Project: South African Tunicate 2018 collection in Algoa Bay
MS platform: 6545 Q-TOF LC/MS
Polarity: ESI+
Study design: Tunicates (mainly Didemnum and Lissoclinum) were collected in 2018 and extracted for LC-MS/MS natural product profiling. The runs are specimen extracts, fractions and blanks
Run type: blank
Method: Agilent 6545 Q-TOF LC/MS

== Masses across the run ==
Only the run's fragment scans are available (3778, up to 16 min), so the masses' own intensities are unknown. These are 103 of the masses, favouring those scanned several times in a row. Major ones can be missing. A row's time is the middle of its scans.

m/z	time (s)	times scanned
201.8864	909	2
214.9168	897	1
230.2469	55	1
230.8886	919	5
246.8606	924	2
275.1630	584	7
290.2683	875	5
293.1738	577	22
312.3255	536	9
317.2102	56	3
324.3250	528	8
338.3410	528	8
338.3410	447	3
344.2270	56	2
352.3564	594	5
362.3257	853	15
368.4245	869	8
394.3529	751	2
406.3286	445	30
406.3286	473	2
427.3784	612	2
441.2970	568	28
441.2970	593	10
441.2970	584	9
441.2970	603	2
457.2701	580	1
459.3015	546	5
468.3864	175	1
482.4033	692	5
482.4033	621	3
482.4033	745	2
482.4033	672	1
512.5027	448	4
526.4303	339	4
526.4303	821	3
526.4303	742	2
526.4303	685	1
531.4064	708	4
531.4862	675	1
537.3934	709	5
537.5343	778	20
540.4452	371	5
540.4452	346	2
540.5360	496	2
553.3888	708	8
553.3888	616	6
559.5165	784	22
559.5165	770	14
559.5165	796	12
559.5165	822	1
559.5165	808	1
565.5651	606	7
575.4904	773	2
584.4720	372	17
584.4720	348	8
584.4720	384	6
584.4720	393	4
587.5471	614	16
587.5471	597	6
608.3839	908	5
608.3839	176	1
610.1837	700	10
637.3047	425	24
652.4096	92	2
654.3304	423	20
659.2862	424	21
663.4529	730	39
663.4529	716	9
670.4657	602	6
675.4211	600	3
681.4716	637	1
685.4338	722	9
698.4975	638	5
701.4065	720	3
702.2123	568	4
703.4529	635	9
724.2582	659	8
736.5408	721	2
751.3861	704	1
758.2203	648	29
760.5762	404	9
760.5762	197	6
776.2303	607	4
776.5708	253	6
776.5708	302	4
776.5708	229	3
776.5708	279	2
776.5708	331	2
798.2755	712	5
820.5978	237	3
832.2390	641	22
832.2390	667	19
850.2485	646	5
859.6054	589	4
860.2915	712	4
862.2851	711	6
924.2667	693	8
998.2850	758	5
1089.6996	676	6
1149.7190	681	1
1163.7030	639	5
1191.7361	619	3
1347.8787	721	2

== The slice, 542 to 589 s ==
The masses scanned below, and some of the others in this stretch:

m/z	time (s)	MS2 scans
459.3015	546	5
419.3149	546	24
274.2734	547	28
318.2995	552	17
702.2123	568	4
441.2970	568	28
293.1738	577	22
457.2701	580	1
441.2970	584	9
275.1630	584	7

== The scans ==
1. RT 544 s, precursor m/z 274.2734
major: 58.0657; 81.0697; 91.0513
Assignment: Ion formula probably C16H36NO2+. Confidence 0.85.
Structure candidates for C16H32O2 [M+NH4]+, most likely first:
  14% hydroxyhexadecanal, CCCCCCCCCCCCCCC(O)C=O
  3% 13-methylpentadec-14-ene-1,13-diol, C=CC(C)(O)CCCCCCCCCCCCO
  83% not listed
Peak assignments:
  58.0657 C3H8N+
  81.0697 C6H9+

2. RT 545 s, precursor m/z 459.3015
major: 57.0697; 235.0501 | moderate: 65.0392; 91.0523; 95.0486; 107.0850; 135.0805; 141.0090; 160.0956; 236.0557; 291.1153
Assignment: Ion formula probably C28H44O3P+. Confidence 0.58.
Structure candidates for C28H43O3P [M+H]+, most likely first:
  16% bis(2,4-ditert-butylphenyl) hydrogen phosphite, CC(C)(C)c1ccc(OP(O)Oc2ccc(C(C)(C)C)cc2C(C)(C)C)c(C(C)(C)C)c1
  4% bis(4-tert-butylphenyl) 2-ethylhexyl phosphite, CCCCC(CC)COP(Oc1ccc(C(C)(C)C)cc1)Oc1ccc(C(C)(C)C)cc1
  3% bis(3,5-ditert-butylphenyl) hydrogen phosphite, CC(C)(C)c1cc(OP(O)Oc2cc(C(C)(C)C)cc(C(C)(C)C)c2)cc(C(C)(C)C)c1
  77% not listed
Peak assignments:
  57.0697 C4H9+
  65.0392 C5H5+
  107.0850 C8H11+
  291.1153 C16H20O3P+ loss of C12H24

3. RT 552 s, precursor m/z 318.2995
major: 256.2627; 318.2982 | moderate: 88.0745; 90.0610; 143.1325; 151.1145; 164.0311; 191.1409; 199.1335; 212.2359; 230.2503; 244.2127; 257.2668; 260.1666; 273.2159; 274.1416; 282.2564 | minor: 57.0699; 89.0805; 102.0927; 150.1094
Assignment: Ion formula probably C18H40NO3+.

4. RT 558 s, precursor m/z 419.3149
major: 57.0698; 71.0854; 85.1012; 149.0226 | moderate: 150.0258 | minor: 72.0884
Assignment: Formula candidates: C26H43O4+ 0.82. Under C26H43O4+: assigned product ions: 149.0226 C8H5O3+, 85.1012 C6H13+, 71.0854 C5H11+, 57.0698 C4H9+. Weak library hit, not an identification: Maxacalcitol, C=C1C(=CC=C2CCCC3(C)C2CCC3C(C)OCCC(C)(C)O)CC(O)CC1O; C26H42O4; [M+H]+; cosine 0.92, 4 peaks.

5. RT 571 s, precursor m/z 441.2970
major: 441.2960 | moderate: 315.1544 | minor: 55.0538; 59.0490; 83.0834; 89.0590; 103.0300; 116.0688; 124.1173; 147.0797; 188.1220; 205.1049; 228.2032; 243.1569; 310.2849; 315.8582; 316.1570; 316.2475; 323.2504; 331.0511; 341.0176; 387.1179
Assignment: Ion formula probably C26H42NaO4+. This scan alone may not settle the call.

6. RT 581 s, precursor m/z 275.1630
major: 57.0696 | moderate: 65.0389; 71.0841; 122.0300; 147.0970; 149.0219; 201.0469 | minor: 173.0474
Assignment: Ion formula probably C17H23O3+. This scan alone may not settle the call. Confidence 0.78.
Structure candidates for C17H22O3 [M+H]+, most likely first:
  11% Panaquinquecol 4, CCCCCCCC1OC1CC#CC#CC(=O)C1CO1
  3% 1-hydroxy-9-phenylmethoxydec-6-yn-5-one, CC(CC#CC(=O)CCCCO)OCc1ccccc1
  86% not listed
Peak assignments:
  57.0696 C4H9+
  65.0389 C5H5+

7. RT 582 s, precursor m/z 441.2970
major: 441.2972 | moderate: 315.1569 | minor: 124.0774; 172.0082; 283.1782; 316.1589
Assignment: C26H42NaO4+; most likely C26H42O4 as [M+Na]+. No structure assigned. Confidence 0.73. Class: Benzene and substituted derivatives.
Structure candidates for C26H42O4 [M+Na]+, most likely first:
  26% Diisononyl phthalate, CC(C)CCCCCCOC(=O)c1ccccc1C(=O)OCCCCCCC(C)C
  8% bis(2-methyloctyl) benzene-1,2-dicarboxylate, CCCCCCC(C)COC(=O)c1ccccc1C(=O)OCC(C)CCCCCC
  6% bis(2,5-dimethylheptyl) benzene-1,2-dicarboxylate, CCC(C)CCC(C)COC(=O)c1ccccc1C(=O)OCC(C)CCC(C)CC
  6% CCC(C)CCCCCOC(=O)c1ccccc1C(=O)OCC(C)CCC(C)CC
  5% Bis(3,5,5-trimethylhexyl) phthalate, CC(CCOC(=O)c1ccccc1C(=O)OCCC(C)CC(C)(C)C)CC(C)(C)C
  49% not listed
Peak assignments:
  315.1569 C17H24NaO4+ loss of C9H18
  441.2972 C26H42NaO4+ precursor

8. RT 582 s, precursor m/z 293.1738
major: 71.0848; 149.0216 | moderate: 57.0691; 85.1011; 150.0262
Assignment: Composition C17H25O4+; not identified further. This scan alone may not settle the call. Some main peaks are unassigned, so the spectrum may be mixed.

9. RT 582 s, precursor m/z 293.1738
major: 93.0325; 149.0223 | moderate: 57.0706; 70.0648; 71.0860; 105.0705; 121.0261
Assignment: Small ions: 105.0705 C8H9+, 71.0860 C5H11+, 70.0648 C4H8N+, 57.0706 C4H9+. Often a marker: 70.0648 (proline immonium); isomers are possible. Formula: undetermined. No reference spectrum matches.

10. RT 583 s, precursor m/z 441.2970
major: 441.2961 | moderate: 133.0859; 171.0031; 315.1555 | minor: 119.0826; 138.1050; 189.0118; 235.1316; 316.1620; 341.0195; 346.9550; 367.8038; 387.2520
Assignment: C26H42NaO4+; most likely C26H42O4 as [M+Na]+. No structure assigned. Confidence 0.80. Class: Benzene and substituted derivatives.
Peak assignments:
  315.1555 C17H24NaO4+ loss of C9H18
  441.2961 C26H42NaO4+ precursor

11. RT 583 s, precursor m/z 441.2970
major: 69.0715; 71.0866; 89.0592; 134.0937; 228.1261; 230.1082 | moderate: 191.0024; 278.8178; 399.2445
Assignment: Ion formula probably C26H42NaO4+. This scan alone may not settle the call. Some main peaks are unassigned, so the spectrum may be mixed.

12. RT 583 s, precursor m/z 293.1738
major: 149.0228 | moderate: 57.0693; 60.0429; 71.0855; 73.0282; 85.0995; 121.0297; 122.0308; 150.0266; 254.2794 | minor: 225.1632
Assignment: C17H25O4+; most likely C17H24O4 as [M+H]+. No structure assigned. Confidence 0.89. Class: Benzene and substituted derivatives. This scan alone may not settle the call.
Structure candidates for C17H24O4 [M+H]+, most likely first:
  11% monoisononyl phthalate, CC(C)CCCCCCOC(=O)c1ccccc1C(=O)O
  6% 1-O-butyl 2-O-pentyl benzene-1,2-dicarboxylate, CCCCCOC(=O)c1ccccc1C(=O)OCCCC
  3% 2-nonoxycarbonylbenzoic acid, CCCCCCCCCOC(=O)c1ccccc1C(=O)O
  80% not listed
Peak assignments:
  57.0693 C4H9+
  71.0855 C5H11+
  73.0282 C3H5O2+
  149.0228 C8H5O3+ loss of C9H20O

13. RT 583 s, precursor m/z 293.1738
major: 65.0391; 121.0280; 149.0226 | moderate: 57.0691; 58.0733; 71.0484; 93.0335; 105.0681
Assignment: C17H25O4+; most likely C17H24O4 as [M+H]+. No structure assigned. Confidence 0.98. Class: Benzene and substituted derivatives.
Structure candidates for C17H24O4 [M+H]+, most likely first:
  12% monoisononyl phthalate, CC(C)CCCCCCOC(=O)c1ccccc1C(=O)O
  8% 2-nonoxycarbonylbenzoic acid, CCCCCCCCCOC(=O)c1ccccc1C(=O)O
  80% not listed
Peak assignments:
  57.0691 C4H9+
  65.0391 C5H5+
  71.0484 C4H7O+
  93.0335 C6H5O+
  121.0280 C7H5O2+ loss of C10H20O2
  149.0226 C8H5O3+ loss of C9H20O

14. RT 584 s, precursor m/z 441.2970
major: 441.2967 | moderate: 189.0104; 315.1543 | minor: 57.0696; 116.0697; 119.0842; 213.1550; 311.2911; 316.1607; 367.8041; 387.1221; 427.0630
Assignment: C26H42NaO4+; most likely C26H42O4 as [M+Na]+. No structure assigned.

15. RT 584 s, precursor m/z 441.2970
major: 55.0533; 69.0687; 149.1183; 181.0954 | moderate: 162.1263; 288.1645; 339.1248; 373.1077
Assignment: Ion formula probably C26H42NaO4+. This scan alone may not settle the call.

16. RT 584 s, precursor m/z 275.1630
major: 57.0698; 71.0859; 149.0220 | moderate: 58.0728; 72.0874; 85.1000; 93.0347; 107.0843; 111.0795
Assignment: Ion formula probably C17H23O3+. This scan alone may not settle the call.

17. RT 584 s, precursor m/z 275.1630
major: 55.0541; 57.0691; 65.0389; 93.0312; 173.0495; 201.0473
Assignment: Ion formula probably C17H23O3+. Confidence 0.63.
Peak assignments:
  55.0541 C4H7+
  57.0691 C4H9+
  65.0389 C5H5+

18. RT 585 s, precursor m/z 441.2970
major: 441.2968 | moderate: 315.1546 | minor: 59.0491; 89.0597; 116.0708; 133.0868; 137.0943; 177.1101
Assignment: Ion formula probably C26H42NaO4+.

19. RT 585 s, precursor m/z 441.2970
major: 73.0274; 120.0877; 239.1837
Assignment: Ion formula probably C26H42NaO4+. This scan alone may not settle the call. Some main peaks are unassigned, so the spectrum may be mixed.

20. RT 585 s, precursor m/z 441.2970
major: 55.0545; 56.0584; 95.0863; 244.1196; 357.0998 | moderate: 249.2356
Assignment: Composition C26H42NaO4+; not identified further. This scan alone may not settle the call. Some main peaks are unassigned, so the spectrum may be mixed.

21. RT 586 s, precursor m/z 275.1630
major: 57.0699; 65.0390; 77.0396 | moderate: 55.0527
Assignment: Ion formula probably C17H23O3+. This scan alone may not settle the call. Confidence 0.75.
Structure candidates for C17H22O3 [M+H]+, most likely first:
  10% Panaquinquecol 4, CCCCCCCC1OC1CC#CC#CC(=O)C1CO1
  3% 1-hydroxy-9-phenylmethoxydec-6-yn-5-one, CC(CC#CC(=O)CCCCO)OCc1ccccc1
  87% not listed
Peak assignments:
  57.0699 C4H9+
  65.0390 C5H5+

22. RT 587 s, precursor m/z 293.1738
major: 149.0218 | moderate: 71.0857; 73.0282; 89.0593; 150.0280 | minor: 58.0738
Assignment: Composition C17H25O4+; not identified further. This scan alone may not settle the call. Some main peaks are unassigned, so the spectrum may be mixed.

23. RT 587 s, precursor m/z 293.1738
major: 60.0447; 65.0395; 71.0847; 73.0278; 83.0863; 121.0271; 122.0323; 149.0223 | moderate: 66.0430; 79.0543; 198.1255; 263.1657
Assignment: C17H25O4+; most likely C17H24O4 as [M+H]+. No structure assigned. Confidence 0.92. Class: Benzene and substituted derivatives. This scan alone may not settle the call.
Structure candidates for C17H24O4 [M+H]+, most likely first:
  11% monoisononyl phthalate, CC(C)CCCCCCOC(=O)c1ccccc1C(=O)O
  7% 2-nonoxycarbonylbenzoic acid, CCCCCCCCCOC(=O)c1ccccc1C(=O)O
  82% not listed
Peak assignments:
  65.0395 C5H5+
  71.0847 C5H11+
  73.0278 C3H5O2+
  79.0543 C6H7+
  83.0863 C6H11+
  149.0223 C8H5O3+ loss of C9H20O

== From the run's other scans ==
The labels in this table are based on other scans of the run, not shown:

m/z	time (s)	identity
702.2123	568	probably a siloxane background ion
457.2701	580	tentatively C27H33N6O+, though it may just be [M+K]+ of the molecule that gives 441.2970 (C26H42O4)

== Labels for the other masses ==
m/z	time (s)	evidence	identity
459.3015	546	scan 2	tentatively C28H44O3P+
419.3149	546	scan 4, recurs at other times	no label (perhaps background, or a peak's tail)
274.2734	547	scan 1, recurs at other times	tentatively C16H36NO2+ (perhaps background, or a peak's tail)
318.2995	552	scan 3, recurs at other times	tentatively C18H40NO3+ (perhaps background, or a peak's tail)
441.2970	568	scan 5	tentatively C26H42NaO4+
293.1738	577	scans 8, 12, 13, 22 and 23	probably C17H24O4 [M+H]+
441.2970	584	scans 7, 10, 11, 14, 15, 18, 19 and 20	probably C26H42O4 [M+Na]+
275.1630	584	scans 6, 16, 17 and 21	tentatively C17H23O3+